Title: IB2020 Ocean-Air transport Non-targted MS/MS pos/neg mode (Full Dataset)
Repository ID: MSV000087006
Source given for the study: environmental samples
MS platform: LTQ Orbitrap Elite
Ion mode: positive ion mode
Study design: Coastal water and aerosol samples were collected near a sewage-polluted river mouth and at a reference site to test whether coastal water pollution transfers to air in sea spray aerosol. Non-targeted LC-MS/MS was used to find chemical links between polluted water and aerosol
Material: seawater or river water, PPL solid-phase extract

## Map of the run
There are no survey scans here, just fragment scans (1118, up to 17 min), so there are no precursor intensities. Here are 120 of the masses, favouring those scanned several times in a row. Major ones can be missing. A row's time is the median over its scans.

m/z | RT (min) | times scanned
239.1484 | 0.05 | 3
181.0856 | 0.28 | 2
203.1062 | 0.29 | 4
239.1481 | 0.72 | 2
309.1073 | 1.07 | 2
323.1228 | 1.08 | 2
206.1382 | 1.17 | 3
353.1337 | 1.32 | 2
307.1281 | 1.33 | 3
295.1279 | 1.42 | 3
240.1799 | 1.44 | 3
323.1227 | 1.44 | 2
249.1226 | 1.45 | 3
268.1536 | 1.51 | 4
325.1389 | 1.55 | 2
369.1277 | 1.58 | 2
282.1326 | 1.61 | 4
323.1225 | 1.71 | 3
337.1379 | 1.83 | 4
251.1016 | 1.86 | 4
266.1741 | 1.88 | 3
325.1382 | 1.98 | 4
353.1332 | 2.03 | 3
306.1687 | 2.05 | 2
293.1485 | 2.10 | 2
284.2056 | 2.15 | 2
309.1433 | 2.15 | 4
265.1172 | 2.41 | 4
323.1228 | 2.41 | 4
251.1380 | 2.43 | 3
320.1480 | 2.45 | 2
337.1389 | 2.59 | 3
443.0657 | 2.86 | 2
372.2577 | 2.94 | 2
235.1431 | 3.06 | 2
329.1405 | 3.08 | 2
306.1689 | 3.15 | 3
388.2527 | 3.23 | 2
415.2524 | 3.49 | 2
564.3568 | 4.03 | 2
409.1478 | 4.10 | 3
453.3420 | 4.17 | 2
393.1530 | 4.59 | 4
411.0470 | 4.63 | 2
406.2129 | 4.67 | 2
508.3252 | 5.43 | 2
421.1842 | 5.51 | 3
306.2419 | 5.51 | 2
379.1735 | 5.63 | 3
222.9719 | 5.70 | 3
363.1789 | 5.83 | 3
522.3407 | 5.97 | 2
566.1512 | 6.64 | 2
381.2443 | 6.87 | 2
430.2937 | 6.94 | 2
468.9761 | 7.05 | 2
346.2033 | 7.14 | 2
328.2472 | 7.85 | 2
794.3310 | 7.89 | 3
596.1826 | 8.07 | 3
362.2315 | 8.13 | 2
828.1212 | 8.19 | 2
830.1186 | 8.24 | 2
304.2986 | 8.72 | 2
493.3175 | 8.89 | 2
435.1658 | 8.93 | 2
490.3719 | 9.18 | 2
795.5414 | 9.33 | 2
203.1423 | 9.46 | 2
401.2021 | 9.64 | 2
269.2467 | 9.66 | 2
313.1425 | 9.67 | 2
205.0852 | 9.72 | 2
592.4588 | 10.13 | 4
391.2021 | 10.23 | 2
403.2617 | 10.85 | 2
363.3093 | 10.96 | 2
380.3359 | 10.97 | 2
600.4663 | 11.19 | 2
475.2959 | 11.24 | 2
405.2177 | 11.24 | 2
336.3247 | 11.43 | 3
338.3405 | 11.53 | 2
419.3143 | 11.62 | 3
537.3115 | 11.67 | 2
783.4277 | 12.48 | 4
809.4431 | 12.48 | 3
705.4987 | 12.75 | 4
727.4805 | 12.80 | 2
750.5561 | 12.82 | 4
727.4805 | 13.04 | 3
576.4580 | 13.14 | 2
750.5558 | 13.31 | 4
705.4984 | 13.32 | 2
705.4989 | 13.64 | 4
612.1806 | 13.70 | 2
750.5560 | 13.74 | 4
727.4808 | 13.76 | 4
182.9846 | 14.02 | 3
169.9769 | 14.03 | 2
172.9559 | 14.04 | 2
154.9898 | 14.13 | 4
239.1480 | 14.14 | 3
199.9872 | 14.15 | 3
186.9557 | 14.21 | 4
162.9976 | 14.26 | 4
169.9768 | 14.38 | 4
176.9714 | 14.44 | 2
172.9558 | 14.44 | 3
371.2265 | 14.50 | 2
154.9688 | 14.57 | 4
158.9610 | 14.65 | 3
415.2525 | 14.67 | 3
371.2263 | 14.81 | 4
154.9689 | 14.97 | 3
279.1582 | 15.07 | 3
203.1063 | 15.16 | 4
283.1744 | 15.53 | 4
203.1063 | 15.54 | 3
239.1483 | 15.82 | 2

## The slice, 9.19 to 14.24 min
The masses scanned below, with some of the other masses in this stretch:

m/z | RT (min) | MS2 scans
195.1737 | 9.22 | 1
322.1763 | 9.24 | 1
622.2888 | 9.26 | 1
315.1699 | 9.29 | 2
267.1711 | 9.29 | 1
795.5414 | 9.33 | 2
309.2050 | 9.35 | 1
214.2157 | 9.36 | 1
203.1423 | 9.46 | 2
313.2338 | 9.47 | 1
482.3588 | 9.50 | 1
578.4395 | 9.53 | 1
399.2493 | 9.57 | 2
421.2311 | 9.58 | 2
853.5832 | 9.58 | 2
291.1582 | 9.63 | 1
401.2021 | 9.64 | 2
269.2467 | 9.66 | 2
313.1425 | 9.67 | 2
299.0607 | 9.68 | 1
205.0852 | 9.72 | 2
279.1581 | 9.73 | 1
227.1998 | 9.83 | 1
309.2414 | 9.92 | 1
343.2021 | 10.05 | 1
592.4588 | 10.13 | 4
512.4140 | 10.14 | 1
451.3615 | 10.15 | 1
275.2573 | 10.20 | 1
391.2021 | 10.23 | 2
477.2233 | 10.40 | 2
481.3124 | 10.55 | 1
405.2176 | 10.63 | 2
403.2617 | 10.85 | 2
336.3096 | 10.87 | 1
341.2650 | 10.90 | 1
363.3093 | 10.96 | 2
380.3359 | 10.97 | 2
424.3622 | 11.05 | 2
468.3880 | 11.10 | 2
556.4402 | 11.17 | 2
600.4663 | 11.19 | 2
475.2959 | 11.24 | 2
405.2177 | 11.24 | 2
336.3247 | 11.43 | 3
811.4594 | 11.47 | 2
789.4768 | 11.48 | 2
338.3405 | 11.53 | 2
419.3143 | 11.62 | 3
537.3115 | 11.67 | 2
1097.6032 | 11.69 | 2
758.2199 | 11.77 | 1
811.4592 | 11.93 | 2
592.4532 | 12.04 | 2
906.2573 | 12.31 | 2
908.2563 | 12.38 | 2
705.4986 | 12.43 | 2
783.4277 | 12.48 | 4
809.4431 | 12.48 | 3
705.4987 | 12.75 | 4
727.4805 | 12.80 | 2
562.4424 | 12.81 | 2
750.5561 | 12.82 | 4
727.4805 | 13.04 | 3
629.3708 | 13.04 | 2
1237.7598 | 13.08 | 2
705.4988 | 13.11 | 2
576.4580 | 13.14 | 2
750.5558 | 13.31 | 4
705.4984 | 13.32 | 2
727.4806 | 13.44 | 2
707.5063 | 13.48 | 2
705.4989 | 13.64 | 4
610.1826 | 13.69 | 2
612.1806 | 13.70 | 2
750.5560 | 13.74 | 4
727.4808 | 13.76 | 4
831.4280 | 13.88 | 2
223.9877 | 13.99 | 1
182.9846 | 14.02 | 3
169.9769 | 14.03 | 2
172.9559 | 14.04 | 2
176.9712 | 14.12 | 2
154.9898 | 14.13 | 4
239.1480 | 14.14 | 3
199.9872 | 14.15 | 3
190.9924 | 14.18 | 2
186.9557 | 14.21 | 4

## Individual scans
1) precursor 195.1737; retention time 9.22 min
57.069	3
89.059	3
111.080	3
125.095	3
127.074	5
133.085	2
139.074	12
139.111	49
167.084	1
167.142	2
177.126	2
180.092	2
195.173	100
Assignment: C13H23O+; most likely C13H22O as [M+H]+. No structure assigned.
Peak assignments: 57.069 C4H9+ (C9H14O lost); 111.080 C7H11O+ (C6H12 lost); 125.095 C8H13O+ (C5H10 lost); 139.111 C9H15O+ (C4H8 lost); 195.173 precursor

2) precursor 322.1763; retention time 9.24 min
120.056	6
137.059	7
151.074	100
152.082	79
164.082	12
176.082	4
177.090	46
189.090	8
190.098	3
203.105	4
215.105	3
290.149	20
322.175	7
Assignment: Mass differences fit CH4O to 290.149. Small ions: 151.074 C9H11O2+, 137.059 C8H9O2+. Tentative formulas, best first: C14H29NO5P+, score 0.08.

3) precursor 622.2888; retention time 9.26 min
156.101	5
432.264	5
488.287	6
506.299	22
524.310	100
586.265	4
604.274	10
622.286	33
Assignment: Mass differences fit H3PO4 to 524.310. Tentative formulas, best first: C33H46NNaO7P+, score 0.16.

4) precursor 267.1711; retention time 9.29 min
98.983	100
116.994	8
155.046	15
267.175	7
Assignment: Likely Tributyl phosphate, CCCCOP(=O)(OCCCC)OCCCC (C12H27O4P, [M+H]+). Class: Organic phosphoric acids and derivatives.
Peak assignments: 98.983 H4O4P+ (C12H24 lost); 155.046 C4H12O4P+ (C8H16 lost)
Candidates for C12H27O4P [M+H]+, with the chance of each: Tributyl phosphate, CCCCOP(=O)(OCCCC)OCCCC 81%; Triisobutyl phosphate, CC(C)COP(=O)(OCC(C)C)OCC(C)C 4%; something else 15%

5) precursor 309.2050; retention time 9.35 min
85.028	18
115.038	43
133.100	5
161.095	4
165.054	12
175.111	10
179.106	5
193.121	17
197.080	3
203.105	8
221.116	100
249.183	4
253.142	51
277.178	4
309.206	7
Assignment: C18H29O4+; most likely C18H28O4 as [M+H]+. No structure assigned.
Peak assignments: 85.028 C4H5O2+; 115.038 C5H7O3+ (C13H22O lost); 133.100 C10H13+ (C8H16O4 lost); 161.095 C11H13O+ (C7H16O3 lost); 165.054 C9H9O3+ (C9H20O lost); 175.111 C12H15O+ (C6H14O3 lost); 179.106 C11H15O2+ (C7H14O2 lost); 193.121 C12H17O2+ (C6H12O2 lost); 221.116 C13H17O3+ (C5H12O lost); 253.142 C14H21O4+ (C4H8 lost); 277.178 C17H25O3+ (CH4O lost); 309.206 precursor

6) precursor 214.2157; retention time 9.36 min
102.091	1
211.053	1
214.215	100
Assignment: Best ion formula, uncertain: C13H28NO+.

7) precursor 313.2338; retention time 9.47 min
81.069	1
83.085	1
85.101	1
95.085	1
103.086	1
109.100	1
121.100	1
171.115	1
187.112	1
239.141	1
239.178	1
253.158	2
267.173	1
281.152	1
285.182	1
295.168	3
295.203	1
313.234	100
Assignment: Best ion formula, uncertain: C16H34NaO4+. Another ion of the same compound would help confirm this.

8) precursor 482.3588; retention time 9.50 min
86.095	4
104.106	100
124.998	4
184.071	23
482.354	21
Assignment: Likely the lipid LPC O-16:0 (C24H52NO6P, [M+H]+).
Peak assignments: 86.095 C5H12N+; 104.106 C5H14NO+; 184.071 C5H15NO4P+; 482.354 precursor

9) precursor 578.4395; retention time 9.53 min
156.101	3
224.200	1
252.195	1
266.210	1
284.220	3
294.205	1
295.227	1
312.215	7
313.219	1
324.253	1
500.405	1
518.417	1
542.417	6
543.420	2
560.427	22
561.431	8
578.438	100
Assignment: Best ion formula, uncertain: C34H60NO6+.
Peak assignments: 156.101 C8H14NO2+; 224.200 C14H26NO+; 252.195 C15H26NO2+; 284.220 C16H30NO3+; 294.205 C17H28NO3+; 312.215 C17H30NO4+; 500.405 C32H54NO3+ (C2H6O3 lost); 518.417 C32H56NO4+ (C2H4O2 lost); 542.417 C34H56NO4+ (2 H2O lost); 560.427 C34H58NO5+ (H2O lost); 578.438 precursor

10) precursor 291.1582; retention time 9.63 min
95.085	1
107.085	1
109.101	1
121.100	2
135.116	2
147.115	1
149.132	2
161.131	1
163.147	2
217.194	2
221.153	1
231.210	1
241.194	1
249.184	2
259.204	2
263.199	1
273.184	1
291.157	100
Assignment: The ion is C17H23O4+.
Peak assignments: 95.085 C7H11+ (C10H12O4 lost); 107.085 C8H11+ (C9H12O4 lost); 109.101 C8H13+ (C9H10O4 lost); 121.100 C9H13+ (C8H10O4 lost); 135.116 C10H15+ (C7H8O4 lost); 147.115 C11H15+ (C6H8O4 lost); 149.132 C11H17+ (C6H6O4 lost); 161.131 C12H17+ (C5H6O4 lost); 163.147 C12H19+ (C5H4O4 lost); 291.157 precursor

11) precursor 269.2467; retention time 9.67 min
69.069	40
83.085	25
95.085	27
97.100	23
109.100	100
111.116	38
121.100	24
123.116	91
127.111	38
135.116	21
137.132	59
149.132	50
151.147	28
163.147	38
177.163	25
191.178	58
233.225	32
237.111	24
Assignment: C17H33O2+; most likely C17H32O2 as [M+H]+. No structure assigned.
Peak assignments: 69.069 C5H9+; 83.085 C6H11+ (C11H22O2 lost); 95.085 C7H11+ (C10H22O2 lost); 97.100 C7H13+ (C10H20O2 lost); 109.100 C8H13+ (C9H20O2 lost); 111.116 C8H15+ (C9H18O2 lost); 121.100 C9H13+; 123.116 C9H15+ (C8H18O2 lost); 127.111 C8H15O+ (C9H18O lost); 135.116 C10H15+; 137.132 C10H17+ (C7H16O2 lost); 151.147 C11H19+ (C6H14O2 lost); 191.178 C14H23+; 233.225 C17H29+ (2 H2O lost)
Candidates for C17H32O2 [M+H]+, with the chance of each: CC(O)CC1C(C)(O)CCC2C(C)(C)CCCC21C 12%; CC1CC(C)(C)C2CCC(C)(O)C(CCO)C2(C)C1 3%; something else 85%

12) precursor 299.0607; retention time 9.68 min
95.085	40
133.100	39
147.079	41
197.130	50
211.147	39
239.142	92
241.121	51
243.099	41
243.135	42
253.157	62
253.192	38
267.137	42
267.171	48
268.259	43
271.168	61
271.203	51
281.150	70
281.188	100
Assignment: Small ions: 147.079 C10H11O+, 95.085 C7H11+.

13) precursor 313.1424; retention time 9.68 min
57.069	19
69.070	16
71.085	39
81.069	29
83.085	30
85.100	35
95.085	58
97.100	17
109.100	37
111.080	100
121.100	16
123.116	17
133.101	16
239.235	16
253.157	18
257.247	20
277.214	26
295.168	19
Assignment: Best ion formula, uncertain: C19H21O4+.
Peak assignments: 57.069 C4H9+; 69.070 C5H9+; 71.085 C5H11+; 81.069 C6H9+; 83.085 C6H11+; 85.100 C6H13+; 95.085 C7H11+; 97.100 C7H13+; 109.100 C8H13+; 111.080 C7H11O+; 121.100 C9H13+ (C10H8O4 lost); 123.116 C9H15+ (C10H6O4 lost); 133.101 C10H13+ (C9H8O4 lost)

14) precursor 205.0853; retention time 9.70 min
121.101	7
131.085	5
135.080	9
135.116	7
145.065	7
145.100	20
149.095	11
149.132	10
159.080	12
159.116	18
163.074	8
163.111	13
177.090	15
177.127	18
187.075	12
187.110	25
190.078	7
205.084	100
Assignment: Best ion formula, uncertain: C12H13O3+. May be an in-source fragment.

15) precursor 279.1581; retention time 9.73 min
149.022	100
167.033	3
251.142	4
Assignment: Tentatively Dibutyl phthalate, CCCCOC(=O)c1ccccc1C(=O)OCCCC or a related isomer (C16H22O4, [M+H]+). Class: Benzene and substituted derivatives.
Peak assignments: 149.022 C8H5O3+ (C8H18O lost)

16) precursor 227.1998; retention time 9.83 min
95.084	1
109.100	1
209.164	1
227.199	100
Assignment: C14H27O2+; most likely C14H26O2 as [M+H]+. No structure assigned.

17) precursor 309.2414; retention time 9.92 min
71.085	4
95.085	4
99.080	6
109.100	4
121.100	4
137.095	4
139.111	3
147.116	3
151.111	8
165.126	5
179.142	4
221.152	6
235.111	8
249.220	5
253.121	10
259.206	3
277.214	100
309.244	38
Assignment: The ion is C19H33O3+. A better scan would help confirm this.
Peak assignments: 95.085 C7H11+; 99.080 C6H11O+; 151.111 C10H15O+ (C9H18O2 lost); 165.126 C11H17O+ (C8H16O2 lost); 221.152 C14H21O2+ (C5H12O lost); 249.220 C17H29O+ (C2H4O2 lost); 277.214 C18H29O2+ (CH4O lost); 309.244 precursor

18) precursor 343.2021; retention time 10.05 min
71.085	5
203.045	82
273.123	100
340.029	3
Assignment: C18H32O4P+; most likely C18H31O4P as [M+H]+. No structure assigned. Class: Organic phosphoric acids and derivatives.
Peak assignments: 71.085 C5H11+; 203.045 C8H12O4P+ (C10H20 lost); 273.123 C13H22O4P+ (C5H10 lost)
Candidates for C18H31O4P [M+H]+, with the chance of each: CCC(C)(C)c1ccc(OP(=O)(OC)OC)c(C(C)(C)CC)c1 (in silico) 20%; something else 80%

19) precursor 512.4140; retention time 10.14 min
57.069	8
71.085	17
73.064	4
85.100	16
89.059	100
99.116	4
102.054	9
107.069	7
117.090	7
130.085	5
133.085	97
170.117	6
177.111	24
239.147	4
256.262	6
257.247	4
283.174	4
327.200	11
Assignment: Tentatively Dodecylheptaglycol, CCCCCCCCCCCCOCCOCCOCCOCCOCCOCCOCCO or a related isomer (C26H54O8, [M+NH4]+). Class: Organooxygen compounds.
Peak assignments: 57.069 C4H9+; 71.085 C5H11+; 73.064 C4H9O+; 85.100 C6H13+; 89.059 C4H9O2+; 99.116 C7H15+; 107.069 C4H11O3+; 117.090 C6H13O2+; 133.085 C6H13O3+; 170.117 C9H16NO2+; 177.111 C8H17O4+; 239.147 C10H23O6+; 256.262 C16H34NO+; 257.247 C16H33O2+; 283.174 C12H27O7+; 327.200 C14H31O8+ (C12H27N lost)

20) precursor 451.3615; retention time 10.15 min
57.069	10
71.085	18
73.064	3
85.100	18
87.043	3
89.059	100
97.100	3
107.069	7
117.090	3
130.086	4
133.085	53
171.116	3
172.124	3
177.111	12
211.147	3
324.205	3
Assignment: C24H51O7+; most likely C24H50O7 as [M+H]+. No structure assigned.
Peak assignments: 57.069 C4H9+; 71.085 C5H11+; 85.100 C6H13+; 107.069 C4H11O3+
Candidates for C24H50O7 [M+H]+, with the chance of each: Hexaethylene glycol monododecyl ether, CCCCCCCCCCCCOCCOCCOCCOCCOCCOCCO 46%; CCCCCCCCCCCCC(O)COCCOCCOCCOCCOCCO 3%; something else 51%

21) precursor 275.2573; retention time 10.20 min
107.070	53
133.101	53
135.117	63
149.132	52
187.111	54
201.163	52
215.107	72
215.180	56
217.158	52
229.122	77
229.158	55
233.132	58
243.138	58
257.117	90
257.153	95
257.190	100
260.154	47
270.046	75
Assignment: The ion is C16H35O3+. A better scan would help confirm this.

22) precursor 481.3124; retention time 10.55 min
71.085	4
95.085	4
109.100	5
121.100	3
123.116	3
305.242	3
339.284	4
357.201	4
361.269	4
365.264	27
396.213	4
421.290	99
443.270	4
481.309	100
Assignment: C25H46NaO7+; most likely C25H46O7 as [M+Na]+. No structure assigned.
Peak assignments: 71.085 C5H11+; 109.100 C8H13+; 361.269 C21H38NaO3+ (C4H8O4 lost); 365.264 C20H38NaO4+ (C5H8O3 lost); 421.290 C23H42NaO5+ (C2H4O2 lost); 481.309 precursor
Candidates for C25H46O7 [M+Na]+, with the chance of each: CCCCCCCCCCCCCCCC(CC(=O)OC(CO)COC(C)=O)OC(C)=O 10%; something else 90%

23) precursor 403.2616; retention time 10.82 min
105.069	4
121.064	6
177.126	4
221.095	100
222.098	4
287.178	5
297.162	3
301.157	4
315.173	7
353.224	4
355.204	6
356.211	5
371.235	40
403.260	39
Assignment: Best ion formula, uncertain: C28H35O2+.
Peak assignments: 105.069 C8H9+; 121.064 C8H9O+; 177.126 C12H17O+; 221.095 C16H13O+ (C12H22O lost); 287.178 C22H23+ (C6H12O2 lost); 301.157 C22H21O+ (C6H14O lost); 315.173 C23H23O+ (C5H12O lost); 353.224 C27H29+; 355.204 C26H27O+; 371.235 C27H31O+ (CH4O lost); 403.260 precursor

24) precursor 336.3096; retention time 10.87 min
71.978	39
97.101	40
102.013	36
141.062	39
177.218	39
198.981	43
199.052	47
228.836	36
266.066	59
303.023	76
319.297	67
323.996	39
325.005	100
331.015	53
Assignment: The ion is C18H42NO4+. Another ion of the same compound would help confirm this.

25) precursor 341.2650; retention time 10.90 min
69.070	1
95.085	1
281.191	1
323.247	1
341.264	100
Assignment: [M+Na]+ of C18H38O4; probably Triethylene Glycol Monododecyl Ether, CCCCCCCCCCCCOCCOCCOCCO or a near isomer. Class: Organooxygen compounds. Another ion of the same compound would help confirm this.
Peak assignments: 69.070 C5H9+; 95.085 C7H11+; 341.264 precursor

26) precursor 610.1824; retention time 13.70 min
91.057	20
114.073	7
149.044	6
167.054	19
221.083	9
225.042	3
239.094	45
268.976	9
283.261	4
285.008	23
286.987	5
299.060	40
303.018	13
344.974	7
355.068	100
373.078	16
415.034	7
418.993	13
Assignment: Reads as siloxane background ion.

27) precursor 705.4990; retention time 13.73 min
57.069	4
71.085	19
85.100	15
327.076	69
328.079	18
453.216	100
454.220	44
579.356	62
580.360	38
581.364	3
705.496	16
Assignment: Best ion formula, uncertain: C45H70O4P+.
Peak assignments: 57.069 C4H9+; 71.085 C5H11+; 85.100 C6H13+; 327.076 C18H16O4P+; 453.216 C27H34O4P+; 579.356 C36H52O4P+ (C9H18 lost); 705.496 precursor
Candidates for C45H69O4P [M+H]+, with the chance of each: tris(2-nonylphenyl) phosphate, CCCCCCCCCc1ccccc1OP(=O)(Oc1ccccc1CCCCCCCCC)Oc1ccccc1CCCCCCCCC 9%; tris[2-(7-methyloctyl)phenyl] phosphate, CC(C)CCCCCCc1ccccc1OP(=O)(Oc1ccccc1CCCCCCC(C)C)Oc1ccccc1CCCCCCC(C)C 7%; tris(4-nonylphenyl) phosphate, CCCCCCCCCc1ccc(OP(=O)(Oc2ccc(CCCCCCCCC)cc2)Oc2ccc(CCCCCCCCC)cc2)cc1 7%; CCCCCCC(C)(C)c1ccc(OP(=O)(Oc2ccc(C(C)(C)CCCCCC)cc2)Oc2ccc(C(C)(C)CCCCCC)cc2)cc1 (in silico) 4%; something else 73%

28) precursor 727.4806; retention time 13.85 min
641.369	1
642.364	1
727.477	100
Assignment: Best ion formula, uncertain: C45H69NaO4P+. Another ion of the same compound would help confirm this.
Peak assignments: 641.369 C39H55NaO4P+ (C6H14 lost); 727.477 precursor

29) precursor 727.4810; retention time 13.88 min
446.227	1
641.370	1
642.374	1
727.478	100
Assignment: Best ion formula, uncertain: C45H69NaO4P+. Another ion of the same compound would help confirm this.

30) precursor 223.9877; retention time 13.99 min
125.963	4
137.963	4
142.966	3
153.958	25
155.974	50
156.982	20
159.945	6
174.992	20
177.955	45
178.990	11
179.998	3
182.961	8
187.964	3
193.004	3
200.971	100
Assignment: Reads as inorganic or metal-containing ion.

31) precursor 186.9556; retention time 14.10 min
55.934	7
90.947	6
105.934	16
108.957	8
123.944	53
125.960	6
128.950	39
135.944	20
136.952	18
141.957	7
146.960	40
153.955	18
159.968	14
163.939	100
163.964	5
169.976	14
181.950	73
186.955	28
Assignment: Reads as inorganic or metal-containing ion.

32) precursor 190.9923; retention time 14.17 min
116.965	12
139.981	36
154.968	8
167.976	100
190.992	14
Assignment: Reads as inorganic or metal-containing ion.

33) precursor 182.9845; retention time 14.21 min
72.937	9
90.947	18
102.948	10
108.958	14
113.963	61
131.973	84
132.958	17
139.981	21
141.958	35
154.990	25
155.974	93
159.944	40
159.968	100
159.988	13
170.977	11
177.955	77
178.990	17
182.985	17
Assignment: Reads as inorganic or metal-containing ion.

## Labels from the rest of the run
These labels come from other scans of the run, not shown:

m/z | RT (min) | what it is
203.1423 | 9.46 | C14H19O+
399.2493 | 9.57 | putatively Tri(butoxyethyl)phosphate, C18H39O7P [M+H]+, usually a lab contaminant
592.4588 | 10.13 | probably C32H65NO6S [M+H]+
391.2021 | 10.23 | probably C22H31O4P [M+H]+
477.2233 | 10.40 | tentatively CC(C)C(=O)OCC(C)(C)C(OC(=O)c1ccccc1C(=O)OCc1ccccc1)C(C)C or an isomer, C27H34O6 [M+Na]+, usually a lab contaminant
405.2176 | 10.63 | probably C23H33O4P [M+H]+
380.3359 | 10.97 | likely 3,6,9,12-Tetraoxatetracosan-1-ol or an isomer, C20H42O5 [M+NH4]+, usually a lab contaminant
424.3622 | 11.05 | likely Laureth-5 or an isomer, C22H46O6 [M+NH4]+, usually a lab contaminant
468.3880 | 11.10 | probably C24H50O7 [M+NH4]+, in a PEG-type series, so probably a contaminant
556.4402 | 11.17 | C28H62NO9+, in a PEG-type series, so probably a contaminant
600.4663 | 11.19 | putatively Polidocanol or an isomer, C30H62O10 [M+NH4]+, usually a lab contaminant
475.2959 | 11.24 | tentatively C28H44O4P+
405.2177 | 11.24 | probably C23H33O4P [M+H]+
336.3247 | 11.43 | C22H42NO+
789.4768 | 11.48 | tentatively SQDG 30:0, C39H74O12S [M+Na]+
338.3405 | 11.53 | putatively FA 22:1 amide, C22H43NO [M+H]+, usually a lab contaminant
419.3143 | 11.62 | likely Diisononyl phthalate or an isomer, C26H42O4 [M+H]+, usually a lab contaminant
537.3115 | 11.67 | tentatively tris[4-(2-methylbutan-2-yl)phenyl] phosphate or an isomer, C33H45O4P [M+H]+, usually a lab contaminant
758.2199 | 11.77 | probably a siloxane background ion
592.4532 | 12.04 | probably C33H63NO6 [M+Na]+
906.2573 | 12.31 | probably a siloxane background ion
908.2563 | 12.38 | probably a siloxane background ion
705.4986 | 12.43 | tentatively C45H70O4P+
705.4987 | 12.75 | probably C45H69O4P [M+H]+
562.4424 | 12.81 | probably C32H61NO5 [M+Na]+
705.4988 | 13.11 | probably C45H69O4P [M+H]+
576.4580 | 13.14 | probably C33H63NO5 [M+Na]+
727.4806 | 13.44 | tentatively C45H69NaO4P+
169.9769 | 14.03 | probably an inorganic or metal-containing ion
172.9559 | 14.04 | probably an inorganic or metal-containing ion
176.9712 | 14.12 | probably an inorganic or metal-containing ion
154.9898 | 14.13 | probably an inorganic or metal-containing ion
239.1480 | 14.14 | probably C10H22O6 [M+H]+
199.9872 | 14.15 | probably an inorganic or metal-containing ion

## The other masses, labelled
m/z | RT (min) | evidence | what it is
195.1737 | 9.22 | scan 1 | probably C13H22O [M+H]+
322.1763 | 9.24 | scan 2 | unassigned
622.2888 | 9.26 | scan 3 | unassigned
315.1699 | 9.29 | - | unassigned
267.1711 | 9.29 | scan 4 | likely Tributyl phosphate, C12H27O4P [M+H]+, usually a lab contaminant
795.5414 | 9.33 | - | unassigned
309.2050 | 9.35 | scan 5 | probably C18H28O4 [M+H]+
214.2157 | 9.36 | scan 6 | tentatively C13H28NO+
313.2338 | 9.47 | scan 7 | tentatively C16H34NaO4+
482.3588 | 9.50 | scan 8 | likely LPC O-16:0, C24H52NO6P [M+H]+
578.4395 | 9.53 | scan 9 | tentatively C34H60NO6+
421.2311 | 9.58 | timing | probably [M+Na]+ of the molecule that gives 399.2493 (putatively Tri(butoxyethyl)phosphate), usually a lab contaminant
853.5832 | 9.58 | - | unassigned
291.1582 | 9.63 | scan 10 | C17H23O4+
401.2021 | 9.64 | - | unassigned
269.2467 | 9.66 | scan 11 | probably C17H32O2 [M+H]+
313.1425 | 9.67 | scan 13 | tentatively C19H21O4+
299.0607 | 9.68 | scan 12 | unassigned
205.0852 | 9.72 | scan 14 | tentatively C12H13O3+
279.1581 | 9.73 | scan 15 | tentatively Dibutyl phthalate or an isomer, C16H22O4 [M+H]+, usually a lab contaminant
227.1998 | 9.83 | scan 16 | probably C14H26O2 [M+H]+
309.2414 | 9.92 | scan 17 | probably C19H33O3+
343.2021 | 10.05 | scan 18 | probably C18H31O4P [M+H]+
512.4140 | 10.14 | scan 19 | tentatively Dodecylheptaglycol or an isomer, C26H54O8 [M+NH4]+, usually a lab contaminant
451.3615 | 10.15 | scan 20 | probably C24H50O7 [M+H]+
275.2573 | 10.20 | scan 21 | probably C16H35O3+
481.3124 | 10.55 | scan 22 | probably C25H46O7 [M+Na]+
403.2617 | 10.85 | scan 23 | tentatively C28H35O2+
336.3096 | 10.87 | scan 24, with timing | probably [M+NH4]+ of the molecule that gives 341.2650 (likely Triethylene Glycol Monododecyl Ether or an isomer), usually a lab contaminant
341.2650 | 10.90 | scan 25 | likely Triethylene Glycol Monododecyl Ether or an isomer, C18H38O4 [M+Na]+, usually a lab contaminant
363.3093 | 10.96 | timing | probably [M+H]+ of the molecule that gives 380.3359 (likely 3,6,9,12-Tetraoxatetracosan-1-ol or an isomer), usually a lab contaminant
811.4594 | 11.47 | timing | probably [M+2Na-H]+ of the molecule that gives 789.4768 (tentatively SQDG 30:0)
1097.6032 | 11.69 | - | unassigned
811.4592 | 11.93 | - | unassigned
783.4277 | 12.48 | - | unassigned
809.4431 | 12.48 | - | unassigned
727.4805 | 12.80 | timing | probably [M+Na]+ of the molecule that gives 705.4987 (C45H69O4P)
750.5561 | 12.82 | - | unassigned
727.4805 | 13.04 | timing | probably [M+Na]+ of the molecule that gives 705.4988 (C45H69O4P)
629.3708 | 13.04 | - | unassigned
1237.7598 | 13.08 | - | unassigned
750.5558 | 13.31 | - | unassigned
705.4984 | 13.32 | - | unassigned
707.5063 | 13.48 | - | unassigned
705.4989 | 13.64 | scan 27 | tentatively C45H70O4P+
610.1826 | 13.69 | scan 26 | probably a siloxane background ion
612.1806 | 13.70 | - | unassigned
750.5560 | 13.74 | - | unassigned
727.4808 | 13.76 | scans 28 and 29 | tentatively C45H69NaO4P+
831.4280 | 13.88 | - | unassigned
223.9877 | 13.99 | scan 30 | probably an inorganic or metal-containing ion
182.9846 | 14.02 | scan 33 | probably an inorganic or metal-containing ion
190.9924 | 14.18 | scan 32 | probably an inorganic or metal-containing ion
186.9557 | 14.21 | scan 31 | probably an inorganic or metal-containing ion

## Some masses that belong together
- At 9.57 min, 2 masses probably come from one molecule, putatively Tri(butoxyethyl)phosphate (C18H39O7P), usually a lab contaminant: 399.2493 [M+H]+ and 421.2311 [M+Na]+.
- At 10.90 min, 2 masses probably come from one molecule, likely Triethylene Glycol Monododecyl Ether or an isomer (C18H38O4), usually a lab contaminant: 341.2650 [M+Na]+ and 336.3096 [M+NH4]+.
- At 10.97 min, 2 masses probably come from one molecule, likely 3,6,9,12-Tetraoxatetracosan-1-ol or an isomer (C20H42O5), usually a lab contaminant: 380.3359 [M+NH4]+ and 363.3093 [M+H]+.
- At 11.48 min, 2 masses probably come from one molecule, tentatively SQDG 30:0 (C39H74O12S): 789.4768 [M+Na]+ and 811.4594 [M+2Na-H]+.
- At 12.75 min, 2 masses probably come from one molecule, C45H69O4P: 705.4987 [M+H]+ and 727.4805 [M+Na]+.
- At 13.11 min, 2 masses probably come from one molecule, C45H69O4P: 705.4988 [M+H]+ and 727.4805 [M+Na]+.